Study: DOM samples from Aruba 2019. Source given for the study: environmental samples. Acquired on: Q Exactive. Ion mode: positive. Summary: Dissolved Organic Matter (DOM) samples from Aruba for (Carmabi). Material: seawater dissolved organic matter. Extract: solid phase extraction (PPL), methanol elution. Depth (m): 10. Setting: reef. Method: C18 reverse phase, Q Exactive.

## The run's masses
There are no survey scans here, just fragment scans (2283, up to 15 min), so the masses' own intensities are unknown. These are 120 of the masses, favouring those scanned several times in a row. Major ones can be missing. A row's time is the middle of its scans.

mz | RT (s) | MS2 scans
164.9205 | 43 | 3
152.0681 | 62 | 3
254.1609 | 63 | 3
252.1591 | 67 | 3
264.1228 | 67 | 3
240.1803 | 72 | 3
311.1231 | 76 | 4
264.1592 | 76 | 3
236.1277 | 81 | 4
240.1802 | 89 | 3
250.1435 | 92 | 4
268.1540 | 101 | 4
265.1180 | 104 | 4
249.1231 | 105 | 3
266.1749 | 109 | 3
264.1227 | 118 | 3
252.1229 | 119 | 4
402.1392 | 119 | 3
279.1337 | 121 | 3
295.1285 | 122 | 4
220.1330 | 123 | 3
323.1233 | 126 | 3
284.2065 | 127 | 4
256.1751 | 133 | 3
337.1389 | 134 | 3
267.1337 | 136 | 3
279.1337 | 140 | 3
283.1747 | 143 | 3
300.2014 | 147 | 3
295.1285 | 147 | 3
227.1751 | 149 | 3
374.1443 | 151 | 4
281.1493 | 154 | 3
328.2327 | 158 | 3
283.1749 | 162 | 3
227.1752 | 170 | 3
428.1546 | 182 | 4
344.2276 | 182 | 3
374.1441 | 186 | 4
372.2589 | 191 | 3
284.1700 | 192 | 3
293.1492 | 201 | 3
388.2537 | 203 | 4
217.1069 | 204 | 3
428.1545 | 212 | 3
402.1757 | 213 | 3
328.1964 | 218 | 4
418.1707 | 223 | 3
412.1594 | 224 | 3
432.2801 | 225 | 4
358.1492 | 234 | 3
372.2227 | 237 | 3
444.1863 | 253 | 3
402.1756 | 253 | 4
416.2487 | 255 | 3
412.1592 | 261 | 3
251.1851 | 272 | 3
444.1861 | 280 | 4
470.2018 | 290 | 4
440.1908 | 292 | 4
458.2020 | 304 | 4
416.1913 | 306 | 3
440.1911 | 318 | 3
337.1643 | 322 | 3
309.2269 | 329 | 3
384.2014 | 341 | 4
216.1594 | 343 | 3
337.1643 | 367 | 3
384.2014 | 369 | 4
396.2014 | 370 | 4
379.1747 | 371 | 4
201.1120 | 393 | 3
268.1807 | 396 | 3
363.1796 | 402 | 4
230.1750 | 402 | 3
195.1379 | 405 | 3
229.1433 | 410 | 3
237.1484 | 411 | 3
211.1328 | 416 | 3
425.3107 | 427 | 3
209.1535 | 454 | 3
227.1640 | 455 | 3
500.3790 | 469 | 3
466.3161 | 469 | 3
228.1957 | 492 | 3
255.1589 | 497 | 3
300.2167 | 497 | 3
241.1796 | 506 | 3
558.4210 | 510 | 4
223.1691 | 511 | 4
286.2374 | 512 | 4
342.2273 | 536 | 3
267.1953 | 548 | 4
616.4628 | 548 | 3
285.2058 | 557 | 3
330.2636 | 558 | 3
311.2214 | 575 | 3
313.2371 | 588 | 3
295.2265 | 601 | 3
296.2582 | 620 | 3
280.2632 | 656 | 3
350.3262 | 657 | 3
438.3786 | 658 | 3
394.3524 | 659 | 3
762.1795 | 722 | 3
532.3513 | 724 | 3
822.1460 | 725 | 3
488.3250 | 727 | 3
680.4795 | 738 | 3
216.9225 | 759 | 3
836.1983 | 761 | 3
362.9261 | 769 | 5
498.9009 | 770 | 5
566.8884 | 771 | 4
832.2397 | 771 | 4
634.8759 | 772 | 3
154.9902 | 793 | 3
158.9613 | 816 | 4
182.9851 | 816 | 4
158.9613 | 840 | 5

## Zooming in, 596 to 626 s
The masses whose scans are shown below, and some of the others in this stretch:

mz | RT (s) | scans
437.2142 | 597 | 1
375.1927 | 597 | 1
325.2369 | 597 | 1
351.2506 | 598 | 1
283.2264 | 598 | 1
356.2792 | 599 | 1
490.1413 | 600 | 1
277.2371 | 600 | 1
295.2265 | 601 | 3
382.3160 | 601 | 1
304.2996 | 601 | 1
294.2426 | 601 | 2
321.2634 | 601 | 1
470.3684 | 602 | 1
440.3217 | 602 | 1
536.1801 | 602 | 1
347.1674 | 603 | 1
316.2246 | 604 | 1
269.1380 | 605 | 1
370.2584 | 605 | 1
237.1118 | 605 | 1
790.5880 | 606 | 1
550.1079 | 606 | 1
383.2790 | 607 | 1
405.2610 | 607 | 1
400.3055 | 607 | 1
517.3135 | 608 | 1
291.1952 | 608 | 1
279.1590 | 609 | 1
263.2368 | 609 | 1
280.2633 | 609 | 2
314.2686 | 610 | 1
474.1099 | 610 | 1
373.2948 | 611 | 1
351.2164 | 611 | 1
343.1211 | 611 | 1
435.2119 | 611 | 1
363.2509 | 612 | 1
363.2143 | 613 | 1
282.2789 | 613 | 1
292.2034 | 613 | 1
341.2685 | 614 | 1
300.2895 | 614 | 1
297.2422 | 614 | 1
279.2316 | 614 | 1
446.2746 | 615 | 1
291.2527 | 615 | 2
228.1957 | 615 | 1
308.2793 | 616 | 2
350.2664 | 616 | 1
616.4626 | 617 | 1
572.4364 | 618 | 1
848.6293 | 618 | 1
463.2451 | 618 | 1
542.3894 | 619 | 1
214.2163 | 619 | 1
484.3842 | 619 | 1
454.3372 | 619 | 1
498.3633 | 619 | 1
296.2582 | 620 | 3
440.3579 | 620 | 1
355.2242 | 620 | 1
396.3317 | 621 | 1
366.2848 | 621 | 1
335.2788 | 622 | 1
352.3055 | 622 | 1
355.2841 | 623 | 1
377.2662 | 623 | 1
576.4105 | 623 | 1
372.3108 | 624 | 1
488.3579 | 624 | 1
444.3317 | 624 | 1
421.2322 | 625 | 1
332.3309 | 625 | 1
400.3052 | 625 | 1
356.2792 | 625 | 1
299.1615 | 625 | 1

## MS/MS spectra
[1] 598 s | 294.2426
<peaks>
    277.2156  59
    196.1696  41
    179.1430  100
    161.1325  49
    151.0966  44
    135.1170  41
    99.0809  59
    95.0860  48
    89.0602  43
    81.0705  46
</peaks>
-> A weak lead: FA 18:3;O amide, C18H31NO2, [M+H]+. Confidence 0.50.
Peak assignments:
- 196.1696 = C12H22NO+ loss of C6H10O
- 179.1430 = C12H19O+
- 161.1325 = C12H17+
- 135.1170 = C10H15+
- 99.0809 = C6H11O+
- 95.0860 = C7H11+
- 81.0705 = C6H9+

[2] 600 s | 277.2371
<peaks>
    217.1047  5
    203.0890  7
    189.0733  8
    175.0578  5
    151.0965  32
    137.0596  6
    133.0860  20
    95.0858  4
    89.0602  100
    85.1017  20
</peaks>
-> [M+H]+ of C15H32O4, probably 2-[2-(2-nonoxyethoxy)ethoxy]ethanol, CCCCCCCCCOCCOCCOCCO. Confidence 0.70. Likely class: Organooxygen compounds.
Peak assignments:
- 151.0965 = C6H15O4+ (piece *OCCOCCOCCO)
- 95.0858 = C7H11+
- 85.1017 = C6H13+ (piece *CCCCCC)
Structure candidates for C15H32O4 [M+H]+, most likely first:
- 2-[2-(2-nonoxyethoxy)ethoxy]ethanol, CCCCCCCCCOCCOCCOCCO (0.70)
- 2-[2-[2-(2-methyloctoxy)ethoxy]ethoxy]ethanol, CCCCCCC(C)COCCOCCOCCO (0.03)
- other (0.27)

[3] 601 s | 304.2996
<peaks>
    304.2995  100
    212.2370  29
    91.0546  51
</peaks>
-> [M]+ of C21H38N: Benzododecinium, CCCCCCCCCCCC[N+](C)(C)Cc1ccccc1, or an isomer much like it. Confidence 0.97. Likely class: Benzene and substituted derivatives.
Peak assignments:
- 304.2995 = C21H38N+ (precursor)
- 212.2370 = C14H30N+ loss of C7H8
- 91.0546 = C7H7+

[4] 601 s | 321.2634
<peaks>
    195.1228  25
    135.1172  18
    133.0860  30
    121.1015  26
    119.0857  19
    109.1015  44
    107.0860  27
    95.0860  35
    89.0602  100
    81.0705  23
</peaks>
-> Ion C17H37O5+, likely [M+H]+ of C17H36O5; structure open. Confidence 0.97.
Peak assignments:
- 195.1228 = C8H19O5+
- 135.1172 = C10H15+
- 121.1015 = C9H13+
- 119.0857 = C9H11+
- 109.1015 = C8H13+
- 107.0860 = C8H11+
- 95.0860 = C7H11+
- 81.0705 = C6H9+
Structure candidates for C17H36O5 [M+H]+, most likely first:
- 2-[2-[2-(2-nonoxyethoxy)ethoxy]ethoxy]ethanol, CCCCCCCCCOCCOCCOCCOCCO (0.18)
- other (0.82)

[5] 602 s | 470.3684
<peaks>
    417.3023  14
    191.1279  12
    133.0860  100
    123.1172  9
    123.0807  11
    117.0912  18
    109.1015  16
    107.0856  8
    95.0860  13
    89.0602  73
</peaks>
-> [M+NH4]+ of C23H48O8; best candidate, uncertain: CCCCCCCCCOCCOCCOCCOCCOCCOCCOCCO. Confidence 0.55. Likely class: Organooxygen compounds. This scan alone may not settle the call.
Peak assignments:
- 191.1279 = C9H19O4+
- 133.0860 = C6H13O3+
- 123.1172 = C9H15+
- 123.0807 = C8H11O+
- 117.0912 = C6H13O2+
- 109.1015 = C8H13+
- 107.0856 = C8H11+
- 95.0860 = C7H11+
- 89.0602 = C4H9O2+
Structure candidates for C23H48O8 [M+NH4]+, most likely first:
- CCCCCCCCCOCCOCCOCCOCCOCCOCCOCCO (0.55)
- other (0.45)

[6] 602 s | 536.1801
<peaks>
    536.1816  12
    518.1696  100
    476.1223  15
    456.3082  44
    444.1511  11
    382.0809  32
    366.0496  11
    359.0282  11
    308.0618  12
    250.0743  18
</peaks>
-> Precursor loses H2O to 518.1696. Formula: undetermined. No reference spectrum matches.

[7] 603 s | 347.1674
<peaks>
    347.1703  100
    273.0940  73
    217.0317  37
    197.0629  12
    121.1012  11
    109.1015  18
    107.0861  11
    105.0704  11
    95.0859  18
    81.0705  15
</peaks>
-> By mass alone: 121.1012 C9H13+, 109.1015 C8H13+, 107.0861 C8H11+, 105.0704 C8H9+, 95.0859 C7H11+, 81.0705 C6H9+. Formula candidates: C20H27O3S+, score 0.35; C14H28NaO8+, score 0.13. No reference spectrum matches.

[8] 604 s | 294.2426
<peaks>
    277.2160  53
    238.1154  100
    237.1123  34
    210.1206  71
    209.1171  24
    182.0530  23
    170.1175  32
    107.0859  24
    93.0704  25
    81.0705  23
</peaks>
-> Composition C18H32NO2+; not identified further. This scan alone may not settle the call. Confidence 0.91.
Peak assignments:
- 277.2160 = C18H29O2+ loss of NH3
- 170.1175 = C9H16NO2+
- 107.0859 = C8H11+
- 93.0704 = C7H9+
- 81.0705 = C6H9+

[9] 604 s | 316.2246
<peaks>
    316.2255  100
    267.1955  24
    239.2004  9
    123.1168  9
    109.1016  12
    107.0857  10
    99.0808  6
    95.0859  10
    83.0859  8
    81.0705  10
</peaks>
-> Appears at about the same time as scan 1, and together they fit one molecule, C18H31NO2, as [M+H]+ there and [M+Na]+ here. The ion is then C18H31NNaO2+.
Peak assignments:
- 316.2255 = C18H31NNaO2+ (precursor)
- 239.2004 = C15H27O2+ loss of C3H4NNa
- 123.1168 = C9H15+
- 109.1016 = C8H13+
- 107.0857 = C8H11+
- 99.0808 = C6H11O+
- 95.0859 = C7H11+
- 83.0859 = C6H11+
- 81.0705 = C6H9+

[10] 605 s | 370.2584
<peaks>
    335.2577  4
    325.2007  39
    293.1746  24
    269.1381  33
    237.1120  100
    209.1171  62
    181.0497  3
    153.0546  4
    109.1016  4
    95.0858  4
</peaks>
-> Tentative composition C20H36NO5+. Confidence 0.58.
Peak assignments:
- 325.2007 = C18H29O5+ loss of C2H7N
- 293.1746 = C17H25O4+
- 269.1381 = C14H21O5+
- 209.1171 = C12H17O3+
- 153.0546 = C8H9O3+
- 109.1016 = C8H13+

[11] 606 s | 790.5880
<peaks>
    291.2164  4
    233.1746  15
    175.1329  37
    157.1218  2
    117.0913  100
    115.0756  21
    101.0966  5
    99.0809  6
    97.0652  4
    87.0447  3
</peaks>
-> [M+NH4]+ of C39H80O14, probably CC(O)COC(C)COC(C)COC(C)COC(C)COC(C)COC(C)COC(C)COC(C)COC(C)COC(C)COC(C)COC(C)CO. Confidence 0.76. Likely class: Organooxygen compounds.
Peak assignments:
- 233.1746 = C12H25O4+
- 175.1329 = C9H19O3+
- 117.0913 = C6H13O2+
- 115.0756 = C6H11O2+
- 101.0966 = C6H13O+
- 99.0809 = C6H11O+
- 97.0652 = C6H9O+
Structure candidates for C39H80O14 [M+NH4]+, most likely first:
- CC(O)COC(C)COC(C)COC(C)COC(C)COC(C)COC(C)COC(C)COC(C)COC(C)COC(C)COC(C)COC(C)CO (0.76)
- other (0.24)

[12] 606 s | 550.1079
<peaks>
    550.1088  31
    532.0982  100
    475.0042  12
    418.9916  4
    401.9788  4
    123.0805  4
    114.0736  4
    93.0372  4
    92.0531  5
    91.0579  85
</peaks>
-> Precursor loses H2O to 532.0982. Formula candidates: C17H28NO17S+, score 0.39. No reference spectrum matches.

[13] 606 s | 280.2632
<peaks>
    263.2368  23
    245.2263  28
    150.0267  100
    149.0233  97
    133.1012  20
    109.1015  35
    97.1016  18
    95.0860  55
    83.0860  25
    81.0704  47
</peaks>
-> Composition C18H34NO+; not identified further. Confidence 0.97. Likely class: Fatty Acyls.
Peak assignments:
- 263.2368 = C18H31O+ loss of NH3
- 245.2263 = C18H29+ loss of H2O + NH3
- 133.1012 = C10H13+
- 109.1015 = C8H13+
- 97.1016 = C7H13+
- 95.0860 = C7H11+
- 83.0860 = C6H11+
- 81.0704 = C6H9+

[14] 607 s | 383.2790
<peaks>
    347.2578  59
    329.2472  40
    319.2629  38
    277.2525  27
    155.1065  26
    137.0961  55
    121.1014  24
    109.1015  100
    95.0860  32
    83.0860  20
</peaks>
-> Composition C22H39O5+; not identified further. Confidence 1.00.
Peak assignments:
- 347.2578 = C22H35O3+ loss of 2 H2O
- 329.2472 = C22H33O2+ loss of 3 H2O
- 319.2629 = C21H35O2+ loss of CH2O2 + H2O
- 277.2525 = C19H33O+
- 155.1065 = C9H15O2+
- 137.0961 = C9H13O+
- 121.1014 = C9H13+
- 109.1015 = C8H13+
- 95.0860 = C7H11+
- 83.0860 = C6H11+

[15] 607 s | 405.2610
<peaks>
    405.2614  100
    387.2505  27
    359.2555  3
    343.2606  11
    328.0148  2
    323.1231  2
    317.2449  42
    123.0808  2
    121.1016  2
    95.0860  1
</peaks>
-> Ion C22H38NaO5+, likely [M+Na]+ of C22H38O5; structure open. Confidence 0.93.
Peak assignments:
- 405.2614 = C22H38NaO5+ (precursor)
- 387.2505 = C22H36NaO4+ loss of H2O
- 359.2555 = C21H36NaO3+ loss of CH2O2
- 343.2606 = C21H36NaO2+ loss of CH2O3
- 317.2449 = C19H34NaO2+ loss of C3H4O3
- 123.0808 = C8H11O+

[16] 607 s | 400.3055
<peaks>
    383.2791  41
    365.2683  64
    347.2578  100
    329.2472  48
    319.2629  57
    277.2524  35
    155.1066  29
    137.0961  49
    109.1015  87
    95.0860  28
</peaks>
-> Comes out with scan 15, and the two masses fit one molecule, C22H38O5, as [M+Na]+ there and [M+NH4]+ here. That would make the ion C22H42NO5+.
Peak assignments:
- 383.2791 = C22H39O5+ loss of NH3
- 365.2683 = C22H37O4+ loss of H2O + NH3
- 347.2578 = C22H35O3+ loss of 2 H2O + NH3
- 329.2472 = C22H33O2+
- 319.2629 = C21H35O2+
- 277.2524 = C19H33O+
- 155.1066 = C9H15O2+
- 137.0961 = C9H13O+
- 109.1015 = C8H13+
- 95.0860 = C7H11+

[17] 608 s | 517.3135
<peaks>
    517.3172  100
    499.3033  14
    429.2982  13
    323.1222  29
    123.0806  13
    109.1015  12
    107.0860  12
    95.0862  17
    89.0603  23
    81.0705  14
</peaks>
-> Ion C23H50O10P+, likely [M+H]+ of C23H49O10P; structure open. This scan alone may not settle the call. Confidence 0.75.
Peak assignments:
- 517.3172 = C23H50O10P+ (precursor)
- 499.3033 = C23H48O9P+ loss of H2O
- 429.2982 = C20H46O7P+ loss of C3H4O3
- 123.0806 = C8H11O+
- 109.1015 = C8H13+
- 107.0860 = C8H11+
- 95.0862 = C7H11+
- 89.0603 = C4H9O2+
- 81.0705 = C6H9+
Structure candidates for C23H49O10P [M+H]+, most likely first:
- CCCCOCCOCCOP(=O)(OCCOCCOCCC)OCCOCCOCCCC (in silico) (0.12)
- other (0.88)

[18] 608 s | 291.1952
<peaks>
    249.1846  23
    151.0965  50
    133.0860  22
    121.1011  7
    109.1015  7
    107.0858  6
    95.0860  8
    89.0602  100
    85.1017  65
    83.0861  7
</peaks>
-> Ion C18H27O3+, likely [M+H]+ of C18H26O3; structure open. Confidence 0.90.
Peak assignments:
- 249.1846 = C16H25O2+ loss of C2H2O
- 121.1011 = C9H13+
- 109.1015 = C8H13+
- 107.0858 = C8H11+
- 95.0860 = C7H11+
- 85.1017 = C6H13+
- 83.0861 = C6H11+

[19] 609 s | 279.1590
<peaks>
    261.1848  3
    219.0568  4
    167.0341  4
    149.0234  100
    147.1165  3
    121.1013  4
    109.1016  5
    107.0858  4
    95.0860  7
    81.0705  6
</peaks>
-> Ion C16H23O4+, likely [M+H]+ of C16H22O4; structure open. Confidence 1.00. Likely class: Benzene and substituted derivatives.
Peak assignments:
- 149.0234 = C8H5O3+
- 109.1016 = C8H13+
- 95.0860 = C7H11+
- 81.0705 = C6H9+

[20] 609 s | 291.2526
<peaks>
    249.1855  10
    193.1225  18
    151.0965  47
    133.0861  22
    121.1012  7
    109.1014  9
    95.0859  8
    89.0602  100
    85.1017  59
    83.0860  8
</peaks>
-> Ion C16H35O4+, likely [M+H]+ of C16H34O4; structure open. Confidence 0.94. Likely class: Organooxygen compounds.
Peak assignments:
- 151.0965 = C6H15O4+
- 121.1012 = C9H13+
- 109.1014 = C8H13+
- 95.0859 = C7H11+
- 85.1017 = C6H13+
- 83.0860 = C6H11+

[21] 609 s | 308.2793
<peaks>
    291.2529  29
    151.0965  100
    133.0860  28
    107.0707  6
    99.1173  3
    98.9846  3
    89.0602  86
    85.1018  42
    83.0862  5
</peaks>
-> Appears at about the same time as scan 20, and together they fit one molecule, C16H34O4, as [M+H]+ there and [M+NH4]+ here. [M+NH4]+ of C16H34O4; a weak lead is 2-[2-(2-decoxyethoxy)ethoxy]ethanol, CCCCCCCCCCOCCOCCOCCO or something close to it. Confidence 0.56. Likely class: Organooxygen compounds.
Peak assignments:
- 291.2529 = C16H35O4+ loss of NH3
- 151.0965 = C6H15O4+
- 107.0707 = C4H11O3+
- 85.1018 = C6H13+
- 83.0862 = C6H11+

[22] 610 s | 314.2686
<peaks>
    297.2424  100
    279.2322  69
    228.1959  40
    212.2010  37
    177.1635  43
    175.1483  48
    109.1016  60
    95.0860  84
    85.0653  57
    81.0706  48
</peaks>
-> Composition C18H36NO3+; not identified further. Confidence 1.00.
Peak assignments:
- 297.2424 = C18H33O3+ loss of NH3
- 279.2322 = C18H31O2+ loss of H2O + NH3
- 228.1959 = C13H26NO2+ loss of C5H10O
- 212.2010 = C13H26NO+
- 109.1016 = C8H13+
- 95.0860 = C7H11+
- 85.0653 = C5H9O+
- 81.0706 = C6H9+

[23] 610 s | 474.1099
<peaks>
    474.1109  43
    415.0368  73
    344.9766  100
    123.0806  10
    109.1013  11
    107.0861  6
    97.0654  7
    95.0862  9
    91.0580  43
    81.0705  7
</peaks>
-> Precursor loses C3H9N to 415.0368. By mass alone: 123.0806 C8H11O+, 109.1013 C8H13+, 107.0861 C8H11+, 97.0654 C6H9O+, 95.0862 C7H11+, 81.0705 C6H9+. Formula: undetermined. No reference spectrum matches.

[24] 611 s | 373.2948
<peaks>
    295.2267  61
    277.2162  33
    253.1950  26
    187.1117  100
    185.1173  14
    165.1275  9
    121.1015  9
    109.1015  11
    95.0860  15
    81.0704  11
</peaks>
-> Tentative composition C21H41O5+. Another ion of the same compound would help confirm this. Confidence 0.79.
Peak assignments:
- 295.2267 = C18H31O3+
- 277.2162 = C18H29O2+
- 187.1117 = C13H15O+
- 185.1173 = C10H17O3+
- 165.1275 = C11H17O+
- 121.1015 = C9H13+
- 109.1015 = C8H13+
- 95.0860 = C7H11+
- 81.0704 = C6H9+

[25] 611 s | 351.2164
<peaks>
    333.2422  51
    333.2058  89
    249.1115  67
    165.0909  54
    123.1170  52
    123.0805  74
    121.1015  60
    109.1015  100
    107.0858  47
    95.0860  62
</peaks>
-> Ion C20H31O5+, likely [M+H]+ of C20H30O5; structure open. Confidence 0.84.
Peak assignments:
- 333.2058 = C20H29O4+ loss of H2O
- 249.1115 = C14H17O4+
- 165.0909 = C10H13O2+
- 123.1170 = C9H15+
- 123.0805 = C8H11O+
- 121.1015 = C9H13+
- 109.1015 = C8H13+
- 107.0858 = C8H11+
- 95.0860 = C7H11+

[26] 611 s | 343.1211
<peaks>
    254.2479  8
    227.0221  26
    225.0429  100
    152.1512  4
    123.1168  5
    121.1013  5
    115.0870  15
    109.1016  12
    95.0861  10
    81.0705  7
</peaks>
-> Reads as siloxane background ion. Confidence 0.95.

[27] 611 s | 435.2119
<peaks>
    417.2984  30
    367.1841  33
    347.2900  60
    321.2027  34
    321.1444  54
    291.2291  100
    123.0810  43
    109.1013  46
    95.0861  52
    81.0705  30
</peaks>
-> Ion C18H37NaO8P+, likely [M+Na]+ of C18H37O8P; structure open. Confidence 0.87. Likely class: Organic phosphoric acids and derivatives. This scan alone may not settle the call.
Peak assignments:
- 321.1444 = C12H27NaO6P+
- 291.2291 = C17H32NaO2+
- 123.0810 = C8H11O+
- 109.1013 = C8H13+
- 95.0861 = C7H11+
- 81.0705 = C6H9+
Structure candidates for C18H37O8P [M+Na]+, most likely first:
- bis(2-butoxyethyl) 2-(4-oxobutoxy)ethyl phosphate, CCCCOCCOP(=O)(OCCOCCCC)OCCOCCCC=O (0.09)
- CCCCOCCOP(=O)(OCCOCCCC)OCCOC(=O)CCC (in silico) (0.07)
- other (0.84)

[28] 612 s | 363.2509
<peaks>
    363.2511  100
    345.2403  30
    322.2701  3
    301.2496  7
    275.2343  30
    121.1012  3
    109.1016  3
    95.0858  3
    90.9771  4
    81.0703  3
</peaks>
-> Ion C20H36NaO4+, likely [M+Na]+ of C20H36O4; structure open. Another ion of the same compound would help confirm this. Confidence 0.72.
Peak assignments:
- 363.2511 = C20H36NaO4+ (precursor)
- 345.2403 = C20H34NaO3+ loss of H2O
- 301.2496 = C19H34NaO+ loss of CH2O3
- 275.2343 = C17H32NaO+ loss of C3H4O3
- 121.1012 = C9H13+
- 109.1016 = C8H13+
- 95.0858 = C7H11+
- 81.0703 = C6H9+

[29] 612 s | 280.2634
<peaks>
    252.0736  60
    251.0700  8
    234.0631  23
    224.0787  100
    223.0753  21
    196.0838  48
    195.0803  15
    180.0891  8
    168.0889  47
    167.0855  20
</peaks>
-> Composition C18H34NO+; not identified further. This scan alone may not settle the call. Some main peaks are unassigned, so the spectrum may be mixed.

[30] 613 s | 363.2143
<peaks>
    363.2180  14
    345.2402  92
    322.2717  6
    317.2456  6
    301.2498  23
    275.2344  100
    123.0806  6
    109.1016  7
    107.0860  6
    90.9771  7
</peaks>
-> By mass alone: 123.0806 C8H11O+, 109.1016 C8H13+, 107.0860 C8H11+. Formula: undetermined. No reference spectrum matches.

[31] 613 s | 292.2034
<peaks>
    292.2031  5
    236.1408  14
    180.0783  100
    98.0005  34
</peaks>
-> Ion C14H31NO3P+, likely [M+H]+ of C14H30NO3P; structure open. Confidence 0.88. Likely class: Organic phosphoric acids and derivatives.
Peak assignments:
- 292.2031 = C14H31NO3P+ (precursor)
- 236.1408 = C10H23NO3P+ loss of C4H8
- 180.0783 = C6H15NO3P+
Structure candidates for C14H30NO3P [M+H]+, most likely first:
- N-[bis[(2-methylpropan-2-yl)oxy]phosphoryl]cyclohexanamine, CC(C)(C)OP(=O)(NC1CCCCC1)OC(C)(C)C (0.10)
- N-dibutoxyphosphorylcyclohexanamine, CCCCOP(=O)(NC1CCCCC1)OCCCC (0.07)
- other (0.83)

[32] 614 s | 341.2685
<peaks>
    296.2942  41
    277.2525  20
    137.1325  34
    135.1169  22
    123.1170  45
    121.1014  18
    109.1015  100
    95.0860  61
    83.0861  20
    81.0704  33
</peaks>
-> Elutes with scan 28, and together they fit one molecule, C20H36O4, as [M+Na]+ there and [M+H]+ here. That would make the ion C20H37O4+.
Peak assignments:
- 137.1325 = C10H17+
- 135.1169 = C10H15+
- 123.1170 = C9H15+
- 121.1014 = C9H13+
- 109.1015 = C8H13+
- 95.0860 = C7H11+
- 83.0861 = C6H11+
- 81.0704 = C6H9+

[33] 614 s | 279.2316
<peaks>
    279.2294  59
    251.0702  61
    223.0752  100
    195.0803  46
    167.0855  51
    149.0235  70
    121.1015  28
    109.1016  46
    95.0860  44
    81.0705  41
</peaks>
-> Composition C18H31O2+; not identified further. This scan alone may not settle the call.

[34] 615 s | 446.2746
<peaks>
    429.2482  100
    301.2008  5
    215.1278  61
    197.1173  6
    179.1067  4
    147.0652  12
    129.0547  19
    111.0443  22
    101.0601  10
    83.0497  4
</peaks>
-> Composition C22H40NO8+; not identified further. Confidence 1.00.
Peak assignments:
- 429.2482 = C22H37O8+ loss of NH3
- 301.2008 = C16H29O5+
- 215.1278 = C11H19O4+
- 197.1173 = C11H17O3+
- 179.1067 = C11H15O2+
- 147.0652 = C6H11O4+
- 129.0547 = C6H9O3+
- 111.0443 = C6H7O2+
- 101.0601 = C5H9O2+
- 83.0497 = C5H7O+

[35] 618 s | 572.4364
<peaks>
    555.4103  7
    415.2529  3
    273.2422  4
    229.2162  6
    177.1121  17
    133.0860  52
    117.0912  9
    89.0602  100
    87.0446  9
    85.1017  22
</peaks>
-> [M+NH4]+ of C28H58O10; a weak lead is CCCCCCCCCCOCCOCCOCCOCCOCCOCCOCCOCCOCCO or something close to it. Confidence 0.52. Likely class: Organooxygen compounds.
Peak assignments:
- 555.4103 = C28H59O10+ loss of NH3
- 273.2422 = C16H33O3+
- 229.2162 = C14H29O2+
- 177.1121 = C8H17O4+
- 133.0860 = C6H13O3+
- 117.0912 = C6H13O2+
- 89.0602 = C4H9O2+
- 87.0446 = C4H7O2+
- 85.1017 = C6H13+

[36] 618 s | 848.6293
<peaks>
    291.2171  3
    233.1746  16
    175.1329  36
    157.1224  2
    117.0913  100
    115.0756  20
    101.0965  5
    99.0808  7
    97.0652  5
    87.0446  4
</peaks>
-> [M+NH4]+ of C42H86O15, probably CC(O)COC(C)COC(C)COC(C)COC(C)COC(C)COC(C)COC(C)COC(C)COC(C)COC(C)COC(C)COC(C)COC(C)CO. Confidence 0.78. Likely class: Organooxygen compounds.
Peak assignments:
- 233.1746 = C12H25O4+
- 175.1329 = C9H19O3+
- 117.0913 = C6H13O2+
- 115.0756 = C6H11O2+
- 101.0965 = C6H13O+
- 99.0808 = C6H11O+
- 97.0652 = C6H9O+
- 87.0446 = C4H7O2+
Structure candidates for C42H86O15 [M+NH4]+, most likely first:
- CC(O)COC(C)COC(C)COC(C)COC(C)COC(C)COC(C)COC(C)COC(C)COC(C)COC(C)COC(C)COC(C)COC(C)CO (0.78)
- other (0.22)

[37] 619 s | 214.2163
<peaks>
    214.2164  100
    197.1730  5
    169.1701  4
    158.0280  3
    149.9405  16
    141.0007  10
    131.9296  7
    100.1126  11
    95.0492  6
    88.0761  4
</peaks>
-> Tentative composition C13H28NO+.

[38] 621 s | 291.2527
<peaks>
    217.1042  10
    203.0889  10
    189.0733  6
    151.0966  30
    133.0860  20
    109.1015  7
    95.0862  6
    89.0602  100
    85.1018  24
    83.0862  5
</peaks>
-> This mass peaks at the same time as that of scan 21, and together they fit one molecule, C16H34O4, as [M+NH4]+ there and [M+H]+ here. [M+H]+ of C16H34O4; a weak lead is 2-[2-(2-decoxyethoxy)ethoxy]ethanol, CCCCCCCCCCOCCOCCOCCO or something close to it. Confidence 0.54. Likely class: Organooxygen compounds.
Peak assignments:
- 151.0966 = C6H15O4+
- 109.1015 = C8H13+
- 95.0862 = C7H11+
- 85.1018 = C6H13+
- 83.0862 = C6H11+

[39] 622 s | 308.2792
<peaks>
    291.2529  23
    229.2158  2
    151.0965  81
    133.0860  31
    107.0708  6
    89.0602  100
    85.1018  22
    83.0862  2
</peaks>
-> This mass peaks at the same time as that of scan 20, and together they fit one molecule, C16H34O4, as [M+H]+ there and [M+NH4]+ here. [M+NH4]+ of C16H34O4; a weak lead is 2-[2-(2-decoxyethoxy)ethoxy]ethanol, CCCCCCCCCCOCCOCCOCCO or something close to it. Confidence 0.56. Likely class: Organooxygen compounds.
Peak assignments:
- 291.2529 = C16H35O4+ loss of NH3
- 151.0965 = C6H15O4+
- 107.0708 = C4H11O3+
- 85.1018 = C6H13+

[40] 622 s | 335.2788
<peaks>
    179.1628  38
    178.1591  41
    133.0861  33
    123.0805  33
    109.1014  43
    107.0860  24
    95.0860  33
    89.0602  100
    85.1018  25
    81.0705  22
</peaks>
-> Ion C18H39O5+, likely [M+H]+ of C18H38O5; structure open. Confidence 0.92. Likely class: Organooxygen compounds.
Peak assignments:
- 123.0805 = C8H11O+
- 109.1014 = C8H13+
- 107.0860 = C8H11+
- 95.0860 = C7H11+
- 85.1018 = C6H13+
- 81.0705 = C6H9+
Structure candidates for C18H38O5 [M+H]+, most likely first:
- 2-[2-[2-(2-decoxyethoxy)ethoxy]ethoxy]ethanol, CCCCCCCCCCOCCOCCOCCOCCO (0.28)
- other (0.72)

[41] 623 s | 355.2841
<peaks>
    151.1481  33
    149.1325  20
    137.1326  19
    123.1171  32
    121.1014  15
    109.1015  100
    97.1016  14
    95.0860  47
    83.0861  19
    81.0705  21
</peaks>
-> Ion C21H39O4+, likely [M+H]+ of C21H38O4; structure open. Confidence 0.81.
Peak assignments:
- 151.1481 = C11H19+
- 149.1325 = C11H17+
- 137.1326 = C10H17+
- 123.1171 = C9H15+
- 121.1014 = C9H13+
- 109.1015 = C8H13+
- 97.1016 = C7H13+
- 95.0860 = C7H11+
- 83.0861 = C6H11+
- 81.0705 = C6H9+

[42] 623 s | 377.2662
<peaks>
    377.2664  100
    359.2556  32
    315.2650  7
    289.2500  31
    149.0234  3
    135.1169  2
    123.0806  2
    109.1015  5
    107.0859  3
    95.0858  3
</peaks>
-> Appears at about the same time as scan 41, and together they fit one molecule, C21H38O4, as [M+H]+ there and [M+Na]+ here. The ion is then C21H38NaO4+.
Peak assignments:
- 377.2664 = C21H38NaO4+ (precursor)
- 359.2556 = C21H36NaO3+ loss of H2O
- 289.2500 = C18H34NaO+ loss of C3H4O3
- 135.1169 = C10H15+
- 123.0806 = C8H11O+
- 109.1015 = C8H13+
- 107.0859 = C8H11+
- 95.0858 = C7H11+

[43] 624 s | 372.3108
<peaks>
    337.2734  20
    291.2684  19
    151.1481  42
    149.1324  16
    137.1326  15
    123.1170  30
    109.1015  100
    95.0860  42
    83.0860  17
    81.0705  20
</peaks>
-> Comes out with scan 41, and together they fit one molecule, C21H38O4, as [M+H]+ there and [M+NH4]+ here. The ion is then C21H42NO4+.
Peak assignments:
- 337.2734 = C21H37O3+ loss of H2O + NH3
- 291.2684 = C20H35O+
- 151.1481 = C11H19+
- 149.1324 = C11H17+
- 137.1326 = C10H17+
- 123.1170 = C9H15+
- 109.1015 = C8H13+
- 95.0860 = C7H11+
- 83.0860 = C6H11+
- 81.0705 = C6H9+

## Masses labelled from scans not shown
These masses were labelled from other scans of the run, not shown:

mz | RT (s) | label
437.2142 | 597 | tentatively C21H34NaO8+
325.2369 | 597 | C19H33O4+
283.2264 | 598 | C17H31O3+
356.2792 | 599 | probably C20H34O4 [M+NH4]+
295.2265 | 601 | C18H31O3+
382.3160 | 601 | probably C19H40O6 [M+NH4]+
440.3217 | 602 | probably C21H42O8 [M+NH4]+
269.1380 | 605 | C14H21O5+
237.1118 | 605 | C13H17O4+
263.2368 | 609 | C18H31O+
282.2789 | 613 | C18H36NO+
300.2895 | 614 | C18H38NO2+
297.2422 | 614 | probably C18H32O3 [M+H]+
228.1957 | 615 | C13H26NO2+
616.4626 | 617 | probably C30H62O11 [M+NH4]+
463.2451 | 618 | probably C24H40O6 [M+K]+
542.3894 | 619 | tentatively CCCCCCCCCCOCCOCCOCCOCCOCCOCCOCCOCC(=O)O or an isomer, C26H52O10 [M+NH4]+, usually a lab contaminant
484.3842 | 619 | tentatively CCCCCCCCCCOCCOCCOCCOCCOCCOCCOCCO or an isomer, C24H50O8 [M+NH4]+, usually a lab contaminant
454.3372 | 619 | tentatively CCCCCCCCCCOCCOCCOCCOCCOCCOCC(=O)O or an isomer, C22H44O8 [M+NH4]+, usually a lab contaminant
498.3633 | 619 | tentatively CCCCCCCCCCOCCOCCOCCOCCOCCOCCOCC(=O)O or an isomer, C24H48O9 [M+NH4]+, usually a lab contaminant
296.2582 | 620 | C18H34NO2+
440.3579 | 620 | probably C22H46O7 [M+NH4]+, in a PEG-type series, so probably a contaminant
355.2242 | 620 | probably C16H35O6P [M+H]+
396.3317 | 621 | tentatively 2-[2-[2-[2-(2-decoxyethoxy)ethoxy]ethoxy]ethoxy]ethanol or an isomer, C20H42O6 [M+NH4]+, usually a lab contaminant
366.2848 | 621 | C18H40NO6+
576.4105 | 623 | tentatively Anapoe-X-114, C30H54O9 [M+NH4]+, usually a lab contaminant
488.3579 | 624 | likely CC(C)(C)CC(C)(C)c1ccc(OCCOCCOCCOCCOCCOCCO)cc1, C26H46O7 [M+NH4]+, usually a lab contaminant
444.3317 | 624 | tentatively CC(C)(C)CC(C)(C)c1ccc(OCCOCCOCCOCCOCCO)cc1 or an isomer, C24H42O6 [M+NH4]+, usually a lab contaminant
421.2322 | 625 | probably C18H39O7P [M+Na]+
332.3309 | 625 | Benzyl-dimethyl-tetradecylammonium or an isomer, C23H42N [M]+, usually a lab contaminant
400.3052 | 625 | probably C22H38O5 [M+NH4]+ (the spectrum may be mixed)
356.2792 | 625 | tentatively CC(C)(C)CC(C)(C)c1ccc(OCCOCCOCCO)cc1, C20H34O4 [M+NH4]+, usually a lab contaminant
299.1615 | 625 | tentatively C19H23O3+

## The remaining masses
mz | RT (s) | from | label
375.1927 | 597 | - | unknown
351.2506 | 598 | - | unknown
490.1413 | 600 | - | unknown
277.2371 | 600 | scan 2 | likely 2-[2-(2-nonoxyethoxy)ethoxy]ethanol, C15H32O4 [M+H]+, usually a lab contaminant
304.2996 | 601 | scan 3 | Benzododecinium or an isomer, C21H38N [M]+, usually a lab contaminant
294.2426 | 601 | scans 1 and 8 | tentatively FA 18:3;O amide, C18H31NO2 [M+H]+
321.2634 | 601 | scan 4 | probably C17H36O5 [M+H]+
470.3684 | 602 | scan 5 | tentatively CCCCCCCCCOCCOCCOCCOCCOCCOCCOCCO, C23H48O8 [M+NH4]+, usually a lab contaminant
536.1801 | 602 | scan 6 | unknown
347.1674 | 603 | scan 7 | unknown
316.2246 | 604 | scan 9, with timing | probably [M+Na]+ of the molecule that gives 294.2426 (tentatively FA 18:3;O amide)
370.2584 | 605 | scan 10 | tentatively C20H36NO5+
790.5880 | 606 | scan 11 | likely CC(O)COC(C)COC(C)COC(C)COC(C)COC(C)COC(C)COC(C)COC(C)COC(C)COC(C)COC(C)COC(C)CO, C39H80O14 [M+NH4]+, usually a lab contaminant
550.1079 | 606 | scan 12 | unknown
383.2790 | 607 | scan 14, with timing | probably [M+H]+ of the molecule that gives 400.3055 (C22H38O5)
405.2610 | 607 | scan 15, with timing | probably [M+Na]+ of the molecule that gives 400.3055 (C22H38O5)
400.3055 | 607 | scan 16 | probably C22H38O5 [M+NH4]+
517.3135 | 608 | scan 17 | probably C23H49O10P [M+H]+
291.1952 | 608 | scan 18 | probably C18H26O3 [M+H]+
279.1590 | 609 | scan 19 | probably C16H22O4 [M+H]+
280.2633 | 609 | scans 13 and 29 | C18H34NO+
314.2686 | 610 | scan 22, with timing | probably [M+NH4]+ of the molecule that gives 297.2422 (C18H32O3)
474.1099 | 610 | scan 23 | unknown
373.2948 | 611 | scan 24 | tentatively C21H41O5+
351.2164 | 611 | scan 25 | probably C20H30O5 [M+H]+
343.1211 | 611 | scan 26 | probably a siloxane background ion
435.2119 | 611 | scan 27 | probably C18H37O8P [M+Na]+
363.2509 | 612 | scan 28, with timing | probably [M+Na]+ of the molecule that gives 341.2685 (C20H36O4)
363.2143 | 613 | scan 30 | unknown
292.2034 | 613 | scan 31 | probably C14H30NO3P [M+H]+
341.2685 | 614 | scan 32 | probably C20H36O4 [M+H]+
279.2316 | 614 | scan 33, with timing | probably [M+H-H2O]+ of the molecule that gives 297.2422 (C18H32O3)
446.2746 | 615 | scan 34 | C22H40NO8+
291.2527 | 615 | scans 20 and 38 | tentatively 2-[2-(2-decoxyethoxy)ethoxy]ethanol or an isomer, C16H34O4 [M+H]+, usually a lab contaminant
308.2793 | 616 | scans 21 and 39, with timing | probably [M+NH4]+ of the molecule that gives 291.2527 (tentatively 2-[2-(2-decoxyethoxy)ethoxy]ethanol or an isomer), usually a lab contaminant
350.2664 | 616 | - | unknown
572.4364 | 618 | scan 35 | tentatively CCCCCCCCCCOCCOCCOCCOCCOCCOCCOCCOCCOCCO or an isomer, C28H58O10 [M+NH4]+, usually a lab contaminant
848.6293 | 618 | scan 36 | likely CC(O)COC(C)COC(C)COC(C)COC(C)COC(C)COC(C)COC(C)COC(C)COC(C)COC(C)COC(C)COC(C)COC(C)CO, C42H86O15 [M+NH4]+, usually a lab contaminant
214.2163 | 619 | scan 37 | tentatively C13H28NO+
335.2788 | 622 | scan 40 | probably C18H38O5 [M+H]+
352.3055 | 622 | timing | probably [M+NH4]+ of the molecule that gives 335.2788 (C18H38O5)
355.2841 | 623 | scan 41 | probably C21H38O4 [M+H]+
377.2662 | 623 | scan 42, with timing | probably [M+Na]+ of the molecule that gives 355.2841 (C21H38O4)
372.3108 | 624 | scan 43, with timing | probably [M+NH4]+ of the molecule that gives 355.2841 (C21H38O4)

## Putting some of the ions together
- At 601 s, 2 masses probably come from one molecule, tentatively FA 18:3;O amide (C18H31NO2): 294.2426 [M+H]+ and 316.2246 [M+Na]+.
- At 607 s, 3 masses probably come from one molecule, C22H38O5: 400.3055 [M+NH4]+, 383.2790 [M+H]+ and 405.2610 [M+Na]+.
- At 614 s, 2 masses probably come from one molecule, C20H36O4: 341.2685 [M+H]+ and 363.2509 [M+Na]+.
- At 614 s, 3 masses probably come from one molecule, C18H32O3: 297.2422 [M+H]+, 314.2686 [M+NH4]+ and 279.2316 [M+H-H2O]+.
- At 615 s, 2 masses probably come from one molecule, tentatively 2-[2-(2-decoxyethoxy)ethoxy]ethanol or an isomer (C16H34O4), usually a lab contaminant: 291.2527 [M+H]+ and 308.2793 [M+NH4]+.
- At 622 s, 2 masses probably come from one molecule, C18H38O5: 335.2788 [M+H]+ and 352.3055 [M+NH4]+.
- At 623 s, 3 masses probably come from one molecule, C21H38O4: 355.2841 [M+H]+, 377.2662 [M+Na]+ and 372.3108 [M+NH4]+.